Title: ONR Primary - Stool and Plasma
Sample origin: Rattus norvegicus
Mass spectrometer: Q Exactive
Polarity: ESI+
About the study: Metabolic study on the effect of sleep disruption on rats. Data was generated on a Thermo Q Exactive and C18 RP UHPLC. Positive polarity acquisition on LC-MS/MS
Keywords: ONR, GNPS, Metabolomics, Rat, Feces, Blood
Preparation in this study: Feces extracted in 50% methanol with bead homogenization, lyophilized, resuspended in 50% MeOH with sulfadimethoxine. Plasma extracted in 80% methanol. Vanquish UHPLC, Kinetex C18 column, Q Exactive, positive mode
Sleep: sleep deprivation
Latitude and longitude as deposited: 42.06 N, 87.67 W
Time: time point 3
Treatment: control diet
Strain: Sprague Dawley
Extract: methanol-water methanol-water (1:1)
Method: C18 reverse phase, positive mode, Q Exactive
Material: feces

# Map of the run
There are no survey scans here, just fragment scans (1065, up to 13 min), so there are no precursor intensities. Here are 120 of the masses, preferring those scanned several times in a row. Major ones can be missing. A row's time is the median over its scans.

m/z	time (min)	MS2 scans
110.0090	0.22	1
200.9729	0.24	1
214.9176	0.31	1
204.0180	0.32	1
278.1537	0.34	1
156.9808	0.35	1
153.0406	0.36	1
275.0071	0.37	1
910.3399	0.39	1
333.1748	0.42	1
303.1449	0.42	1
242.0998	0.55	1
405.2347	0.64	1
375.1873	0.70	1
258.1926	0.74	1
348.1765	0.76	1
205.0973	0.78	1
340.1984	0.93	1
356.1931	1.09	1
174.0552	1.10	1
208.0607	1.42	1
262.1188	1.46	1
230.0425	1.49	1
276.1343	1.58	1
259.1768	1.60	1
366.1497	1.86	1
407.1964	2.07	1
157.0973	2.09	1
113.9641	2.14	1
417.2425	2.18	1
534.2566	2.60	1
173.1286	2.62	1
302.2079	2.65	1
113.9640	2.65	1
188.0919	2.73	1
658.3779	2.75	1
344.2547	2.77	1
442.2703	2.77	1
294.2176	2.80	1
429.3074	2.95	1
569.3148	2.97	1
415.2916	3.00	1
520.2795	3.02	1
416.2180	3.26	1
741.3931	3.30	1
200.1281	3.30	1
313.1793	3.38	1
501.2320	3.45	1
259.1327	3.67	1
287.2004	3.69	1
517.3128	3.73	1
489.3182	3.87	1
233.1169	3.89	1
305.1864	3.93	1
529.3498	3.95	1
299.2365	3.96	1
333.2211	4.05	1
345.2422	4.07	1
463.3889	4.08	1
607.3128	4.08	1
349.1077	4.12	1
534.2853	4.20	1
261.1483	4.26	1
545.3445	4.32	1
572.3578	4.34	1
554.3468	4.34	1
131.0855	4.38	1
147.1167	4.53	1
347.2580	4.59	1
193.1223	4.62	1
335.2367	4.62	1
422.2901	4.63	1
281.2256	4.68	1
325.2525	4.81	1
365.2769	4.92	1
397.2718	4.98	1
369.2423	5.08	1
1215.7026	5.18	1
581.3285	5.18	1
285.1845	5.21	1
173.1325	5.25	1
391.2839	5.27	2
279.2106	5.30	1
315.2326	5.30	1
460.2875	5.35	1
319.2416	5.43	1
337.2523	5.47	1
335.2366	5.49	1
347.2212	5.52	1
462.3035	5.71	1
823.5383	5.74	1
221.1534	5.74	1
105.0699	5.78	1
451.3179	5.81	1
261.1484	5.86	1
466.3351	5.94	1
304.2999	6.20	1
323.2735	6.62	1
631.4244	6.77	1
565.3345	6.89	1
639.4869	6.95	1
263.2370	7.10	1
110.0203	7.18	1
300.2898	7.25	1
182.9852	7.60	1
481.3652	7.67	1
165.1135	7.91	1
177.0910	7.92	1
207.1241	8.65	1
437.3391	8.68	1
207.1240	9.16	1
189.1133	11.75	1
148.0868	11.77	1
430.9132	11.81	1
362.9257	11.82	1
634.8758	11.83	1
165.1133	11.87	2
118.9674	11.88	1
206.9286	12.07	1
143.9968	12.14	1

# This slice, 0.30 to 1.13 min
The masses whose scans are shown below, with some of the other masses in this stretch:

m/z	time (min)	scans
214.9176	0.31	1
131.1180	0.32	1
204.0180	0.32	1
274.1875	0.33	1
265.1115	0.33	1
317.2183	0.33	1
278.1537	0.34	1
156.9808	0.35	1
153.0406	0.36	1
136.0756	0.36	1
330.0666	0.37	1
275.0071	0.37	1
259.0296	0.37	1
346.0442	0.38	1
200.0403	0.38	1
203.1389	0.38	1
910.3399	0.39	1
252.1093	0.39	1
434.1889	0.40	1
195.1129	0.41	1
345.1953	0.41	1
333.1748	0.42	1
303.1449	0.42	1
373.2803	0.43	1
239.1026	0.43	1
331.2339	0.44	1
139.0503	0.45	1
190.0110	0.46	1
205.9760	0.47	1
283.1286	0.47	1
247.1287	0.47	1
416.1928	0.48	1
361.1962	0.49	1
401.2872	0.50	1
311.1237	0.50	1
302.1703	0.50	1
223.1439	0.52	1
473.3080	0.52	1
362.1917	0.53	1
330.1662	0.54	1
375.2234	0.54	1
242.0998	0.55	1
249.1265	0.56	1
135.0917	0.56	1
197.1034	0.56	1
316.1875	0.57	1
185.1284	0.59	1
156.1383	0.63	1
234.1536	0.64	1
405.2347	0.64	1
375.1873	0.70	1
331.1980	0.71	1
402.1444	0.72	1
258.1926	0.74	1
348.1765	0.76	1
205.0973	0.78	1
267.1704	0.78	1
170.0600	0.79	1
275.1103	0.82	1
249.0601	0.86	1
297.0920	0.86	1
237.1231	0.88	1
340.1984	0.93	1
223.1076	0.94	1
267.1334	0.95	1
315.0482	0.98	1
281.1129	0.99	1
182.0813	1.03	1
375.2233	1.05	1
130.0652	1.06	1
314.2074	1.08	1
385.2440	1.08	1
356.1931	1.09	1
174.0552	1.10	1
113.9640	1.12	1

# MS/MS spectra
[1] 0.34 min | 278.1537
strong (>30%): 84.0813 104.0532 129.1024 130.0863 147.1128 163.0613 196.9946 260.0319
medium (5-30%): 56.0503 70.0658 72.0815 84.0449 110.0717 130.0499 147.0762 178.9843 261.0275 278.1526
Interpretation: Low-mass fragments fit 147.1128 C6H15N2O2+, 147.0762 C5H11N2O3+, 130.0863 C6H12NO2+, 130.0499 C5H8NO3+, 129.1024 C6H13N2O+, 84.0813 C5H10N+, 84.0449 C4H6NO+, 72.0815 C4H10N+, 70.0658 C4H8N+. Often a marker: 84.0813 (lysine or pipecolate immonium), 84.0449 (glutamate or glutamine fragment), 70.0658 (proline immonium); isomers are possible.

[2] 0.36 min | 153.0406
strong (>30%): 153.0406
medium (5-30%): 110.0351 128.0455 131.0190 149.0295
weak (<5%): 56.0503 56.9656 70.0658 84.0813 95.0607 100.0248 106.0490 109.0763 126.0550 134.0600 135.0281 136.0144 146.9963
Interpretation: C5H5N4O2+; most likely C5H4N4O2 as [M+H]+. No structure assigned.

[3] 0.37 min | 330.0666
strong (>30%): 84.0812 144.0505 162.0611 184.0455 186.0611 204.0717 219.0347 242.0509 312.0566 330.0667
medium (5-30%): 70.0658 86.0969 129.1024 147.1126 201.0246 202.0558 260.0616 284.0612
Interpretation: Losses from the precursor: H2O to 312.0566, CH2O2 to 284.0612, C5H7NO3 to 201.0246. Low-mass fragments fit 129.1024 C6H13N2O+, 86.0969 C5H12N+, 84.0812 C5H10N+. Often a marker: 86.0969 (leucine or isoleucine immonium), 84.0812 (lysine or pipecolate immonium); isomers are possible.

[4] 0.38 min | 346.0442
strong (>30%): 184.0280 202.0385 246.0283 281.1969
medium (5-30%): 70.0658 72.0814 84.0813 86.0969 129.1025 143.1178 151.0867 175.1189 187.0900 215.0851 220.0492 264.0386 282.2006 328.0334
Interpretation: Low-mass fragments fit 151.0867 C8H11N2O+, 143.1178 C7H15N2O+, 129.1025 C6H13N2O+, 86.0969 C5H12N+, 84.0813 C5H10N+, 72.0814 C4H10N+, 70.0658 C4H8N+. Formula candidates: C12H13ClN3O7+, score 0.12.

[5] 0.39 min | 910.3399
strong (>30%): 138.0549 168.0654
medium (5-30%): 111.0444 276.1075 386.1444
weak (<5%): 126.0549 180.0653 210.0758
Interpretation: Low-mass fragments fit 168.0654 C8H10NO3+, 138.0549 C7H8NO2+, 111.0444 C6H7O2+.

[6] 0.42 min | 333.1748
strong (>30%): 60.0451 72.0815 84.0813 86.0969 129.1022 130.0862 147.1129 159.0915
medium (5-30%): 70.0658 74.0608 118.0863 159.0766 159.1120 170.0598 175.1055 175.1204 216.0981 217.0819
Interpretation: Low-mass fragments fit 159.0915 C10H11N2+, 147.1129 C6H15N2O2+, 130.0862 C6H12NO2+, 129.1022 C6H13N2O+, 118.0863 C5H12NO2+, 86.0969 C5H12N+, 84.0813 C5H10N+, 72.0815 C4H10N+, 70.0658 C4H8N+. Often a marker: 159.0915 (tryptophan immonium), 86.0969 (leucine or isoleucine immonium), 84.0813 (lysine or pipecolate immonium); isomers are possible.

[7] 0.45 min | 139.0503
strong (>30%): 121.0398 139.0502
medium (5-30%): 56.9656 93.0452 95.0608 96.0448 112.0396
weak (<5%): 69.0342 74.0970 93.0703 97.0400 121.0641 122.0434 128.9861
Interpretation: Likely Urocanic acid, O=C(O)C=Cc1cnc[nH]1 (C6H6N2O2, [M+H]+).
Peak formulas, by exact mass: 93.0452 C5H5N2+ loss of CH2O2 | 95.0608 C5H7N2+ loss of CO2 | 96.0448 C5H6NO+ loss of HNCO | 97.0400 C4H5N2O+ loss of C2H2O | 112.0396 C5H6NO2+ loss of HCN | 121.0398 C6H5N2O+ loss of H2O | 139.0502 precursor
Candidates for C6H6N2O2 [M+H]+, with the chance of each: 0.74 Urocanic acid, O=C(O)C=Cc1cnc[nH]1 | 0.05 2-(1H-pyrimidin-6-ylidene)acetic acid, O=C(O)C=C1C=CN=CN1 | 0.21 something else

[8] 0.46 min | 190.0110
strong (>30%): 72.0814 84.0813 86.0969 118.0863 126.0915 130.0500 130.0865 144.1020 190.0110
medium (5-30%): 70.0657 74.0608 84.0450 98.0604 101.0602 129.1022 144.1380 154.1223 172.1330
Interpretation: The ion is C7H5NNaO4+. This ion alone may not settle the call. Some main peaks are unassigned, so the spectrum may be mixed.

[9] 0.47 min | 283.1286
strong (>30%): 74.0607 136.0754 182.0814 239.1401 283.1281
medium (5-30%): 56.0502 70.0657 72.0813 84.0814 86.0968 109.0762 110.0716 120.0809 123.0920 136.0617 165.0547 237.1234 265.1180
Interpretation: [M+H]+ of C13H18N2O5; probably Thr-Tyr, CC(O)C(N)C(=O)NC(Cc1ccc(O)cc1)C(=O)O or a near isomer.
Peak formulas, by exact mass: 56.0502 C3H6N+ | 70.0657 C4H8N+ | 72.0813 C4H10N+ | 74.0607 C3H8NO+ | 84.0814 C5H10N+ loss of C8H9NO5 | 86.0968 C5H12N+ loss of C8H7NO5 | 109.0762 C6H9N2+ loss of C7H10O5 | 120.0809 C8H10N+ loss of C5H9NO5 | 123.0920 C7H11N2+ loss of C6H8O5 | 136.0754 C8H10NO+ loss of C5H9NO4 | 165.0547 C9H9O3+ loss of C4H10N2O2 | 182.0814 C9H12NO3+ loss of C4H7NO2 | 237.1234 C12H17N2O3+ loss of CH2O2 | 239.1401 C12H19N2O3+ loss of CO2 | 265.1180 C13H17N2O4+ loss of H2O | 283.1281 precursor

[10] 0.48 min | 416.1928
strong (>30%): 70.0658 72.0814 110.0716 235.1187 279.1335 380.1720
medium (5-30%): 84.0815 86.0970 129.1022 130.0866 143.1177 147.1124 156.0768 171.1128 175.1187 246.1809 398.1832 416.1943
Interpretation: [M+H]+ of C20H25N5O5; probably NC(Cc1cnc[nH]1)C(=O)N1CCCC1C(=O)NC(Cc1ccc(O)cc1)C(=O)O or a near isomer.
Peak formulas, by exact mass: 70.0658 C4H8N+ | 72.0814 C4H10N+ | 84.0815 C5H10N+ | 86.0970 C5H12N+ | 110.0716 C5H8N3+ | 129.1022 C6H13N2O+ | 130.0866 C6H12NO2+ | 143.1177 C7H15N2O+ | 147.1124 C6H15N2O2+ | 156.0768 C6H10N3O2+ | 171.1128 C8H15N2O2+ | 175.1187 C6H15N4O2+ | 235.1187 C11H15N4O2+ loss of C9H11NO3 | 279.1335 C14H19N2O4+ loss of C6H7N3O | 380.1720 C20H22N5O3+ loss of 2 H2O | 398.1832 C20H24N5O4+ loss of H2O | 416.1943 precursor

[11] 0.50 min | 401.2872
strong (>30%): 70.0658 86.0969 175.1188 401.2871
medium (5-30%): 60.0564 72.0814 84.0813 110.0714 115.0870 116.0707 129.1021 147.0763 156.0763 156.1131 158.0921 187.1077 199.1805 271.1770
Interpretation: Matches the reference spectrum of leucylisoleucylarginine. Formula C18H36N6O4, ion [M+H]+, structure CCC(C)C(NC(=O)C(N)CC(C)C)C(=O)NC(CCCN=C(N)N)C(=O)O. Alternative with the same formula: leucylleucylarginine (CC(C)CC(N)C(=O)NC(CC(C)C)C(=O)NC(CCCN=C(N)N)C(=O)O).
Peak formulas, by exact mass: 70.0658 C4H8N+ | 72.0814 C4H10N+ | 84.0813 C5H10N+ | 86.0969 C5H12N+ | 110.0714 C5H8N3+ | 115.0870 C5H11N2O+ | 116.0707 C5H10NO2+ | 129.1021 C6H13N2O+ | 156.0763 C6H10N3O2+ | 156.1131 C7H14N3O+ | 158.0921 C6H12N3O2+ | 175.1188 C6H15N4O2+ | 187.1077 C8H15N2O3+ | 199.1805 C11H23N2O+ | 271.1770 C12H23N4O3+ loss of C6H14N2O | 401.2871 precursor

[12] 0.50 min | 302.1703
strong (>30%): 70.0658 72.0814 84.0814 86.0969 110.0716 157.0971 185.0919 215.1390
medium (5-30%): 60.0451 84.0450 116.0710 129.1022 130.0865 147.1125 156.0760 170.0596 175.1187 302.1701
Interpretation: C13H24N3O5+; most likely C13H23N3O5 as [M+H]+. No structure assigned.
Peak formulas, by exact mass: 60.0451 C2H6NO+ | 70.0658 C4H8N+ | 72.0814 C4H10N+ | 84.0450 C4H6NO+ | 84.0814 C5H10N+ | 86.0969 C5H12N+ | 110.0716 C5H8N3+ loss of C8H16O5 | 116.0710 C5H10NO2+ loss of C8H14N2O3 | 129.1022 C6H13N2O+ loss of C7H11NO4 | 130.0865 C6H12NO2+ loss of C7H12N2O3 | 147.1125 C6H15N2O2+ loss of C7H9NO3 | 156.0760 C6H10N3O2+ loss of C7H14O3 | 157.0971 C7H13N2O2+ loss of C6H11NO3 | 170.0596 C11H8NO+ | 185.0919 C8H13N2O3+ loss of C5H11NO2 | 215.1390 C10H19N2O3+ loss of C3H5NO2 | 302.1701 precursor

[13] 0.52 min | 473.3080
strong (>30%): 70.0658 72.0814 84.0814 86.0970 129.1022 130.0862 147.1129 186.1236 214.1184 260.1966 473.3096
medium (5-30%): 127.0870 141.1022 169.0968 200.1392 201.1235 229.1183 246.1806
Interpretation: C21H41N6O6+; most likely C21H40N6O6 as [M+H]+. No structure assigned.
Peak formulas, by exact mass: 70.0658 C4H8N+ | 72.0814 C4H10N+ | 84.0814 C5H10N+ | 86.0970 C5H12N+ | 127.0870 C6H11N2O+ | 129.1022 C6H13N2O+ | 130.0862 C6H12NO2+ | 141.1022 C7H13N2O+ | 147.1129 C6H15N2O2+ | 169.0968 C8H13N2O2+ | 186.1236 C8H16N3O2+ | 200.1392 C9H18N3O2+ | 201.1235 C9H17N2O3+ | 214.1184 C9H16N3O3+ | 229.1183 C10H17N2O4+ | 246.1806 C11H24N3O3+ | 260.1966 C12H26N3O3+ | 473.3096 precursor
Candidates for C21H40N6O6 [M+H]+, with the chance of each: 0.17 CC(C)CC(NC(=O)C(N)CC(N)=O)C(=O)NC(C(=O)NC(CCCCN)C(=O)O)C(C)C (in silico) | 0.05 CCC(C)C(NC(=O)C(N)CC(N)=O)C(=O)NC(C(=O)NC(CCCCN)C(=O)O)C(C)C (in silico) | 0.78 something else

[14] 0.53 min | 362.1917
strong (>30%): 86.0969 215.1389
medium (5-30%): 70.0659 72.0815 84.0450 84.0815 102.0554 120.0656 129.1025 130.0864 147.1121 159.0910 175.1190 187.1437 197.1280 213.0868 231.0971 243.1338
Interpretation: C15H28N3O7+; most likely C15H27N3O7 as [M+H]+. No structure assigned. Likely class: Polypeptides.
Peak formulas, by exact mass: 70.0659 C4H8N+ | 72.0815 C4H10N+ | 84.0450 C4H6NO+ | 84.0815 C5H10N+ | 86.0969 C5H12N+ | 102.0554 C4H8NO2+ | 120.0656 C4H10NO3+ | 129.1025 C6H13N2O+ | 130.0864 C6H12NO2+ | 147.1121 C6H15N2O2+ | 159.0910 C10H11N2+ | 187.1437 C9H19N2O2+ loss of C6H9NO5 | 197.1280 C10H17N2O2+ loss of C5H11NO5 | 213.0868 C9H13N2O4+ loss of C6H15NO3 | 215.1389 C10H19N2O3+ loss of C5H9NO4 | 231.0971 C9H15N2O5+ loss of C6H13NO2 | 243.1338 C11H19N2O4+ loss of C4H9NO3
Candidates for C15H27N3O7 [M+H]+, with the chance of each: 0.09 Leu-Glu-Thr, CC(C)CC(N)C(=O)NC(CCC(=O)O)C(=O)NC(C(=O)O)C(C)O | 0.05 Ile-Glu-Thr, CCC(C)C(N)C(=O)NC(CCC(=O)O)C(=O)NC(C(=O)O)C(C)O | 0.04 Leu-Thr-Glu, CC(C)CC(N)C(=O)NC(C(=O)NC(CCC(=O)O)C(=O)O)C(C)O | 0.82 something else

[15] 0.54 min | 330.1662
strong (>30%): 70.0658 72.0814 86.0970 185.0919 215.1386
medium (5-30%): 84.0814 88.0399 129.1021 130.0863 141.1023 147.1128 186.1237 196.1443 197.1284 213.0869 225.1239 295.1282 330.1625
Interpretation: C14H24N3O6+; most likely C14H23N3O6 as [M+H]+. No structure assigned.
Peak formulas, by exact mass: 70.0658 C4H8N+ | 72.0814 C4H10N+ | 84.0814 C5H10N+ | 86.0970 C5H12N+ | 88.0399 C3H6NO2+ | 129.1021 C6H13N2O+ | 130.0863 C6H12NO2+ | 141.1023 C7H13N2O+ loss of C7H11NO5 | 147.1128 C6H15N2O2+ loss of C8H9NO4 | 185.0919 C8H13N2O3+ loss of C6H11NO3 | 186.1237 C8H16N3O2+ loss of C6H8O4 | 196.1443 C10H18N3O+ loss of C4H6O5 | 197.1284 C10H17N2O2+ loss of C4H7NO4 | 213.0869 C9H13N2O4+ loss of C5H11NO2 | 215.1386 C10H19N2O3+ loss of C4H5NO3 | 225.1239 C11H17N2O3+ loss of C3H7NO3 | 295.1282 C14H19N2O5+ loss of H2O + NH3 | 330.1625 precursor
Candidates for C14H23N3O6 [M+H]+, with the chance of each: 0.26 Asp-Pro-Val, CC(C)C(NC(=O)C1CCCN1C(=O)C(N)CC(=O)O)C(=O)O | 0.06 Pro-Asp-Val, CC(C)C(NC(=O)C(CC(=O)O)NC(=O)C1CCCN1)C(=O)O | 0.68 something else

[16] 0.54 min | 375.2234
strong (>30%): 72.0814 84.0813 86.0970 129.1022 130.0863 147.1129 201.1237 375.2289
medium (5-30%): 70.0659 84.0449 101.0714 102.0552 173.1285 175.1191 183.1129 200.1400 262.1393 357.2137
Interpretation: C16H31N4O6+; most likely C16H30N4O6 as [M+H]+. No structure assigned.
Peak formulas, by exact mass: 70.0659 C4H8N+ | 72.0814 C4H10N+ | 84.0449 C4H6NO+ | 84.0813 C5H10N+ | 86.0970 C5H12N+ | 101.0714 C4H9N2O+ | 102.0552 C4H8NO2+ | 129.1022 C6H13N2O+ | 130.0863 C6H12NO2+ | 147.1129 C6H15N2O2+ | 173.1285 C8H17N2O2+ | 175.1191 C6H15N4O2+ | 183.1129 C9H15N2O2+ loss of C7H16N2O4 | 200.1400 C9H18N3O2+ loss of C7H13NO4 | 201.1237 C9H17N2O3+ loss of C7H14N2O3 | 262.1393 C10H20N3O5+ loss of C6H11NO | 357.2137 C16H29N4O5+ loss of H2O
Candidates for C16H30N4O6 [M+H]+, with the chance of each: 0.27 aspartylleucyllysine, CC(C)CC(NC(=O)C(N)CC(=O)O)C(=O)NC(CCCCN)C(=O)O | 0.06 aspartylisoleucyllysine, CCC(C)C(NC(=O)C(N)CC(=O)O)C(=O)NC(CCCCN)C(=O)O | 0.04 leucylaspartyllysine, CC(C)CC(N)C(=O)NC(CC(=O)O)C(=O)NC(CCCCN)C(=O)O | 0.63 something else

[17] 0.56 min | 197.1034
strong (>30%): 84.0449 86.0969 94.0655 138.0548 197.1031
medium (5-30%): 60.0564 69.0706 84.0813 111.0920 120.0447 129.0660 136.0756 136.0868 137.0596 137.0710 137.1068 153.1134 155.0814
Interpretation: Ion formula probably C8H13N4O2+.
Peak formulas, by exact mass: 69.0706 C5H9+ loss of C3H4N4O2 | 84.0449 C4H6NO+ loss of C4H7N3O | 84.0813 C5H10N+ loss of C3H3N3O2 | 86.0969 C5H12N+ loss of C3HN3O2 | 94.0655 C6H8N+ loss of C2H5N3O2 | 111.0920 C6H11N2+ loss of C2H2N2O2 | 120.0447 C7H6NO+ loss of CH7N3O | 129.0660 C5H9N2O2+ loss of C3H4N2 | 136.0868 C7H10N3+ loss of CH3NO2 | 137.0710 C7H9N2O+ loss of CH4N2O | 138.0548 C7H8NO2+ loss of CH5N3 | 153.1134 C7H13N4+ loss of CO2 | 155.0814 C7H11N2O2+ loss of CH2N2 | 197.1031 precursor

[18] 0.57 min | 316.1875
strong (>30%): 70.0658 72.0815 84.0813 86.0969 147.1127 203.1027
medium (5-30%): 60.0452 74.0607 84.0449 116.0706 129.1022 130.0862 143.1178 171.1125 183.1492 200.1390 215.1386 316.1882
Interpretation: Tentatively Ile-Pro-Ser, CCC(C)C(N)C(=O)N1CCCC1C(=O)NC(CO)C(=O)O or a related isomer (C14H25N3O5, [M+H]+). Likely class: Polypeptides.
Peak formulas, by exact mass: 60.0452 C2H6NO+ | 70.0658 C4H8N+ | 72.0815 C4H10N+ | 74.0607 C3H8NO+ | 84.0449 C4H6NO+ | 84.0813 C5H10N+ | 86.0969 C5H12N+ | 116.0706 C5H10NO2+ | 129.1022 C6H13N2O+ loss of C8H13NO4 | 130.0862 C6H12NO2+ loss of C8H14N2O3 | 143.1178 C7H15N2O+ loss of C7H11NO4 | 147.1127 C6H15N2O2+ loss of C8H11NO3 | 171.1125 C8H15N2O2+ loss of C6H11NO3 | 183.1492 C10H19N2O+ loss of C4H7NO4 | 200.1390 C9H18N3O2+ loss of C5H8O3 | 203.1027 C8H15N2O4+ loss of C6H11NO | 215.1386 C10H19N2O3+ loss of C4H7NO2 | 316.1882 precursor

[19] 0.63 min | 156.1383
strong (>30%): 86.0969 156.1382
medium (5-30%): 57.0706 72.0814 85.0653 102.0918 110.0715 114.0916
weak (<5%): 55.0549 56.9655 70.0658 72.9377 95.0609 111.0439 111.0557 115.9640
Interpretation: The ion is C9H18NO+.
Peak formulas, by exact mass: 55.0549 C4H7+ loss of C5H11NO | 57.0706 C4H9+ loss of C5H9NO | 70.0658 C4H8N+ loss of C5H10O | 72.0814 C4H10N+ loss of C5H8O | 85.0653 C5H9O+ loss of C4H9N | 86.0969 C5H12N+ loss of C4H6O | 102.0918 C5H12NO+ loss of C4H6 | 114.0916 C6H12NO+ loss of C3H6 | 156.1382 precursor

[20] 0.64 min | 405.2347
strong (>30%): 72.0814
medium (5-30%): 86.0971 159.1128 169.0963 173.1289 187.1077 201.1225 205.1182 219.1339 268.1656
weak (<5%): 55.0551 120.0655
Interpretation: C17H33N4O7+; most likely C17H32N4O7 as [M+H]+. No structure assigned.
Peak formulas, by exact mass: 72.0814 C4H10N+ | 86.0971 C5H12N+ | 159.1128 C7H15N2O2+ | 173.1289 C8H17N2O2+ | 187.1077 C8H15N2O3+ | 205.1182 C8H17N2O4+ | 219.1339 C9H19N2O4+ loss of C8H14N2O3 | 268.1656 C13H22N3O3+ loss of C4H11NO4
Candidates for C17H32N4O7 [M+H]+, with the chance of each: 0.14 CC(C)C(N)C(=O)NC(CO)C(=O)NC(C(=O)NC(C(=O)O)C(C)O)C(C)C (in silico) | 0.86 something else

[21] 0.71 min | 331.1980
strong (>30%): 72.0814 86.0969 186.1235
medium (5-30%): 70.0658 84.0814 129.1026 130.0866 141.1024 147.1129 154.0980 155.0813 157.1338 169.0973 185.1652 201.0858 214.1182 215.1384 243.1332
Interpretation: C14H27N4O5+; most likely C14H26N4O5 as [M+H]+. No structure assigned.
Peak formulas, by exact mass: 70.0658 C4H8N+ | 72.0814 C4H10N+ | 84.0814 C5H10N+ | 86.0969 C5H12N+ | 129.1026 C6H13N2O+ | 130.0866 C6H12NO2+ | 141.1024 C7H13N2O+ loss of C7H14N2O4 | 147.1129 C6H15N2O2+ loss of C8H12N2O3 | 154.0980 C7H12N3O+ loss of C7H15NO4 | 155.0813 C7H11N2O2+ loss of C7H16N2O3 | 157.1338 C8H17N2O+ loss of C6H10N2O4 | 169.0973 C8H13N2O2+ loss of C6H14N2O3 | 185.1652 C10H21N2O+ loss of C4H6N2O4 | 186.1235 C8H16N3O2+ loss of C6H11NO3 | 214.1182 C9H16N3O3+ loss of C5H11NO2 | 215.1384 C10H19N2O3+ loss of C4H8N2O2 | 243.1332 C11H19N2O4+ loss of C3H8N2O

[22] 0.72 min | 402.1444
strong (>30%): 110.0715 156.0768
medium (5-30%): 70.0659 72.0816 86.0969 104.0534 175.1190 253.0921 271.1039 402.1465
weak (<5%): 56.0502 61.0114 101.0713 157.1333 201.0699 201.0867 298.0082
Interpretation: C15H24N5O6S+; most likely C15H23N5O6S as [M+H]+. No structure assigned.
Peak formulas, by exact mass: 56.0502 C3H6N+ | 70.0659 C4H8N+ | 72.0816 C4H10N+ | 86.0969 C5H12N+ | 104.0534 C4H10NS+ | 110.0715 C5H8N3+ | 156.0768 C6H10N3O2+ | 157.1333 C8H17N2O+ | 175.1190 C6H15N4O2+ | 201.0867 C8H13N2O4+ | 271.1039 C10H15N4O5+ loss of C5H9NOS | 402.1465 precursor
Candidates for C15H23N5O6S [M+H]+, with the chance of each: 0.29 CSCCC(N)C(=O)NC(CC(=O)O)C(=O)NC(Cc1cnc[nH]1)C(=O)O | 0.11 CSCCC(NC(=O)C(N)CC(=O)O)C(=O)NC(Cc1cnc[nH]1)C(=O)O | 0.03 CSCC(N)C(=O)NC(CCC(=O)O)C(=O)NC(Cc1cnc[nH]1)C(=O)O (in silico) | 0.57 something else

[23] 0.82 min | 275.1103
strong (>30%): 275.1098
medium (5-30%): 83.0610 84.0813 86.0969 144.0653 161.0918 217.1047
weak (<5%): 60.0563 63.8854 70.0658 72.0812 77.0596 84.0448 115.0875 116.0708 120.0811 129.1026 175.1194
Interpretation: Low-mass fragments fit 144.0653 C6H10NO3+, 129.1026 C6H13N2O+, 120.0811 C8H10N+, 116.0708 C5H10NO2+, 86.0969 C5H12N+, 84.0813 C5H10N+, 84.0448 C4H6NO+, 83.0610 C4H7N2+, 77.0596 C3H9O2+, 72.0812 C4H10N+, 70.0658 C4H8N+. Often a marker: 120.0811 (phenylalanine immonium), 86.0969 (leucine or isoleucine immonium), 84.0813 (lysine or pipecolate immonium); isomers are possible. Formula candidates: C8H15N6O5+, score 0.12.

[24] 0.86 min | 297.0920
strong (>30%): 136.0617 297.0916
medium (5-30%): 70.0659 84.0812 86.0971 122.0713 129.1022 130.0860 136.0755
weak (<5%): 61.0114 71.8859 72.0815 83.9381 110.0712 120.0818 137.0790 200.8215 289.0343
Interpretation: Low-mass fragments fit 136.0755 C8H10NO+, 136.0617 C5H6N5+, 130.0860 C6H12NO2+, 129.1022 C6H13N2O+, 86.0971 C5H12N+, 84.0812 C5H10N+. Often a marker: 136.0755 (tyrosine immonium), 136.0617 (protonated adenine); isomers are possible. Formula candidates: C14H13N6S+, score 0.09.

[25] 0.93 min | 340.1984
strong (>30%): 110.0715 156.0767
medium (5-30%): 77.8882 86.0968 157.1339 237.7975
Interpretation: C15H26N5O4+; most likely C15H25N5O4 as [M+H]+. No structure assigned.
Peak formulas, by exact mass: 86.0968 C5H12N+ | 110.0715 C5H8N3+ | 156.0767 C6H10N3O2+ loss of C9H16N2O2 | 157.1339 C8H17N2O+ loss of C7H9N3O3
Candidates for C15H25N5O4 [M+H]+, with the chance of each: 0.46 CCC(C)C(NC(=O)C(C)N)C(=O)NC(Cc1cnc[nH]1)C(=O)O | 0.05 CC(C)CC(NC(=O)C(C)N)C(=O)NC(Cc1cnc[nH]1)C(=O)O | 0.49 something else

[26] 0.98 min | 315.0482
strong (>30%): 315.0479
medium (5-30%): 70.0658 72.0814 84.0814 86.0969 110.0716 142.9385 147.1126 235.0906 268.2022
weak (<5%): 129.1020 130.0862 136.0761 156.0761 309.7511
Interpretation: Losses from the precursor: SO3 to 235.0906. Low-mass fragments fit 147.1126 C6H15N2O2+, 136.0761 C8H10NO+, 130.0862 C6H12NO2+, 129.1020 C6H13N2O+, 110.0716 C5H8N3+, 86.0969 C5H12N+, 84.0814 C5H10N+, 72.0814 C4H10N+. Often a marker: 136.0761 (tyrosine immonium), 110.0716 (histidine immonium), 86.0969 (leucine or isoleucine immonium); isomers are possible.

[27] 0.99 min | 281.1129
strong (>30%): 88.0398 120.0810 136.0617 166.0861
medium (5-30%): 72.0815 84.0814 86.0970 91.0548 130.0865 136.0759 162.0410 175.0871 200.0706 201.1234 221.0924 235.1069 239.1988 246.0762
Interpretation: Formula C13H16N2O5, ion [M+H]+. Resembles Asp-Phe (NC(CC(=O)O)C(O)=NC(Cc1ccccc1)C(=O)O) but not peak for peak; possibly an isomer.
Peak formulas, by exact mass: 88.0398 C3H6NO2+ loss of C10H11NO3 | 91.0548 C7H7+ loss of C6H10N2O5 | 120.0810 C8H10N+ loss of C5H7NO5 | 166.0861 C9H12NO2+ loss of C4H5NO3 | 175.0871 C10H11N2O+ loss of C3H6O4 | 200.0706 C12H10NO2+ | 221.0924 C11H13N2O3+ loss of C2H4O2 | 235.1069 C12H15N2O3+ loss of CH2O2 | 246.0762 C13H12NO4+ loss of H2O + NH3

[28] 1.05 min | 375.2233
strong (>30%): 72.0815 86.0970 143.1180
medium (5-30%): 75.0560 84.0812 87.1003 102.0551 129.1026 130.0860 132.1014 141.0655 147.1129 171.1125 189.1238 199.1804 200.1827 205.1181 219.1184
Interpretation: The ion is C16H31N4O6+.
Peak formulas, by exact mass: 72.0815 C4H10N+ | 75.0560 C2H7N2O+ | 84.0812 C5H10N+ | 86.0970 C5H12N+ | 102.0551 C4H8NO2+ | 129.1026 C6H13N2O+ | 130.0860 C6H12NO2+ | 132.1014 C6H14NO2+ | 141.0655 C6H9N2O2+ | 143.1180 C7H15N2O+ | 147.1129 C6H15N2O2+ | 171.1125 C8H15N2O2+ | 189.1238 C8H17N2O3+ loss of C8H14N2O3 | 199.1804 C11H23N2O+ loss of C5H8N2O5 | 205.1181 C8H17N2O4+ loss of C8H14N2O2

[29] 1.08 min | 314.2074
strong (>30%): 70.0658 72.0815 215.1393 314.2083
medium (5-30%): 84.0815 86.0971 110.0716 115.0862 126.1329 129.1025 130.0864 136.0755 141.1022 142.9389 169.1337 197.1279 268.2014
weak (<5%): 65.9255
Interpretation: C15H28N3O4+; most likely C15H27N3O4 as [M+H]+. No structure assigned.
Peak formulas, by exact mass: 70.0658 C4H8N+ | 72.0815 C4H10N+ | 84.0815 C5H10N+ | 86.0971 C5H12N+ | 110.0716 C5H8N3+ | 115.0862 C5H11N2O+ loss of C10H17NO3 | 129.1025 C6H13N2O+ loss of C9H15NO3 | 130.0864 C6H12NO2+ loss of C9H16N2O2 | 136.0755 C8H10NO+ loss of C7H18N2O3 | 141.1022 C7H13N2O+ loss of C8H15NO3 | 169.1337 C9H17N2O+ loss of C6H11NO3 | 197.1279 C10H17N2O2+ loss of C5H11NO2 | 215.1393 C10H19N2O3+ loss of C5H9NO | 268.2014 C14H26N3O2+ loss of CH2O2 | 314.2083 precursor
Candidates for C15H27N3O4 [M+H]+, with the chance of each: 0.22 Val-Pro-Val, CC(C)C(N)C(=O)N1CCCC1C(=O)NC(C(=O)O)C(C)C | 0.08 Pro-Val-Val, CC(C)C(NC(=O)C(NC(=O)C1CCCN1)C(C)C)C(=O)O | 0.06 Val-Val-Pro, CC(C)C(N)C(=O)NC(C(=O)N1CCCC1C(=O)O)C(C)C | 0.64 something else

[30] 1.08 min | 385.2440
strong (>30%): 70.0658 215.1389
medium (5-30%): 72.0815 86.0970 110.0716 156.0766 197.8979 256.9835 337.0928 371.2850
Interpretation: C18H33N4O5+; most likely C18H32N4O5 as [M+H]+. No structure assigned. Likely class: Polypeptides.
Peak formulas, by exact mass: 70.0658 C4H8N+ | 72.0815 C4H10N+ | 86.0970 C5H12N+ | 110.0716 C5H8N3+ | 156.0766 C6H10N3O2+ | 215.1389 C10H19N2O3+ loss of C8H14N2O2
Candidates for C18H32N4O5 [M+H]+, with the chance of each: 0.13 CCC(C)C(NC(=O)CN)C(=O)N1CCCC1C(=O)NC(C(=O)O)C(C)C (in silico) | 0.05 CC(C)CC(NC(=O)CN)C(=O)N1CCCC1C(=O)NC(C(=O)O)C(C)C (in silico) | 0.82 something else

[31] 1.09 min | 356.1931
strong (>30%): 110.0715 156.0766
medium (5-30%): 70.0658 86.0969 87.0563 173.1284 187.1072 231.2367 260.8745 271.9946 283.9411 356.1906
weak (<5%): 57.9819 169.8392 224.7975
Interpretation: Tentatively CC(C)CC(N)C(=O)NC(CO)C(=O)NC(Cc1cnc[nH]1)C(=O)O or a related isomer (C15H25N5O5, [M+H]+).
Peak formulas, by exact mass: 70.0658 C4H8N+ | 86.0969 C5H12N+ | 87.0563 C3H7N2O+ | 110.0715 C5H8N3+ | 156.0766 C6H10N3O2+ | 173.1284 C8H17N2O2+ loss of C7H9N3O3 | 187.1072 C8H15N2O3+ loss of C7H11N3O2 | 356.1906 precursor
Candidates for C15H25N5O5 [M+H]+, with the chance of each: 0.09 CC(C)CC(N)C(=O)NC(CO)C(=O)NC(Cc1cnc[nH]1)C(=O)O | 0.03 CCC(C)C(N)C(=O)NC(CO)C(=O)NC(Cc1cnc[nH]1)C(=O)O | 0.88 something else

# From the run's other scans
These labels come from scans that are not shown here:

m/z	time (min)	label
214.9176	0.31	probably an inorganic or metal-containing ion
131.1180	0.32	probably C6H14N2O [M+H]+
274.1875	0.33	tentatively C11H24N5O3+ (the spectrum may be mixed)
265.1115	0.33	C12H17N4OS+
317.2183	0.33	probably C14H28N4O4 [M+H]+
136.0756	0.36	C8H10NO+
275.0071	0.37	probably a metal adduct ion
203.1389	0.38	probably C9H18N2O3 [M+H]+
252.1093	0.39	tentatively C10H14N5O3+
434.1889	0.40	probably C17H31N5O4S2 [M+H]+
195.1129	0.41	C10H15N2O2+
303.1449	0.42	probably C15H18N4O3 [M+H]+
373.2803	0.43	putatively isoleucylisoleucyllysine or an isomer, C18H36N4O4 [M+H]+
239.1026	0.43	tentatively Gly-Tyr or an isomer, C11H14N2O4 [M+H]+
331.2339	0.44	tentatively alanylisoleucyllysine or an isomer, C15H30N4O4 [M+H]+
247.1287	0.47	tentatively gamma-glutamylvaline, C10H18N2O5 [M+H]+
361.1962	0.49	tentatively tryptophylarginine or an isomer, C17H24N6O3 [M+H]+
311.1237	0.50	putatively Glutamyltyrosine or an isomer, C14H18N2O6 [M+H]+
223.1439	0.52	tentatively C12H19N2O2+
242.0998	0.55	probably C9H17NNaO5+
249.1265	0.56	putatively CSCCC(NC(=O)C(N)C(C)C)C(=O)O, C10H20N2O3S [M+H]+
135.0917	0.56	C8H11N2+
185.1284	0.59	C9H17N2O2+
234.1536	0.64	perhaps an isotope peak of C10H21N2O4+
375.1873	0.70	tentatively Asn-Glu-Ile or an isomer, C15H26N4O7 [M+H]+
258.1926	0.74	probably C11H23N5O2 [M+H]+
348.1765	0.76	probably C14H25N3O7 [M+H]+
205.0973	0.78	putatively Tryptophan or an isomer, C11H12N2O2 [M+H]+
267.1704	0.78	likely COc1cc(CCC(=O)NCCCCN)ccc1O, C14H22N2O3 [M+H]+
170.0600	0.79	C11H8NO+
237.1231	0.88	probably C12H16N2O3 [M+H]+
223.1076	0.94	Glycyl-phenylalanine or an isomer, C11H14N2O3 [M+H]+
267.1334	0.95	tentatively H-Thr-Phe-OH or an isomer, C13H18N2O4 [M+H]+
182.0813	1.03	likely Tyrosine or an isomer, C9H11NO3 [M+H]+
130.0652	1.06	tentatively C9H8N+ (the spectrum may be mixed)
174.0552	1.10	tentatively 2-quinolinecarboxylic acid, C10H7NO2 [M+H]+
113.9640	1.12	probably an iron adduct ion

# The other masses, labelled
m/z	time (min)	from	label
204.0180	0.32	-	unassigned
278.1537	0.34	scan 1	unassigned
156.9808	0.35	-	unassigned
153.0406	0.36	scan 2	probably C5H4N4O2 [M+H]+
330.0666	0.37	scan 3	unassigned
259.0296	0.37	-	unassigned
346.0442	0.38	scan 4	unassigned
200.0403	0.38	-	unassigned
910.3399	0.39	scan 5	unassigned
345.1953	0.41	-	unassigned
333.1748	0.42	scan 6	unassigned
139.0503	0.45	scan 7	likely Urocanic acid, C6H6N2O2 [M+H]+
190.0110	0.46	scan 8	probably C7H5NNaO4+ (the spectrum may be mixed)
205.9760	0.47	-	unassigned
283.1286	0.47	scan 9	likely Thr-Tyr or an isomer, C13H18N2O5 [M+H]+
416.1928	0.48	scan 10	likely NC(Cc1cnc[nH]1)C(=O)N1CCCC1C(=O)NC(Cc1ccc(O)cc1)C(=O)O or an isomer, C20H25N5O5 [M+H]+
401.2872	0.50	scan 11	putatively leucylisoleucylarginine or an isomer, C18H36N6O4 [M+H]+
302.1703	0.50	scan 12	probably C13H23N3O5 [M+H]+
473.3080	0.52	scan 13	probably C21H40N6O6 [M+H]+
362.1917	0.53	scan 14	probably C15H27N3O7 [M+H]+
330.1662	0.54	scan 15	probably C14H23N3O6 [M+H]+
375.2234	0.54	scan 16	probably C16H30N4O6 [M+H]+
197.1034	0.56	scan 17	tentatively C8H13N4O2+
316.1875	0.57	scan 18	tentatively Ile-Pro-Ser or an isomer, C14H25N3O5 [M+H]+
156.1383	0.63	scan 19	C9H18NO+
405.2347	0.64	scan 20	probably C17H32N4O7 [M+H]+
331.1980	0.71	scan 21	probably C14H26N4O5 [M+H]+
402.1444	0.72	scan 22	probably C15H23N5O6S [M+H]+
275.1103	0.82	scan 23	unassigned
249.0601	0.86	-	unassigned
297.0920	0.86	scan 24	unassigned
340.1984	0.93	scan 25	probably C15H25N5O4 [M+H]+
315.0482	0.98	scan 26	unassigned
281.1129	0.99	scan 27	tentatively Asp-Phe or an isomer, C13H16N2O5 [M+H]+
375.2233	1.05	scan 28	C16H31N4O6+
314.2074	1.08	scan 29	probably C15H27N3O4 [M+H]+
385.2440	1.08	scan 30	probably C18H32N4O5 [M+H]+
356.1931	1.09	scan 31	tentatively CC(C)CC(N)C(=O)NC(CO)C(=O)NC(Cc1cnc[nH]1)C(=O)O or an isomer, C15H25N5O5 [M+H]+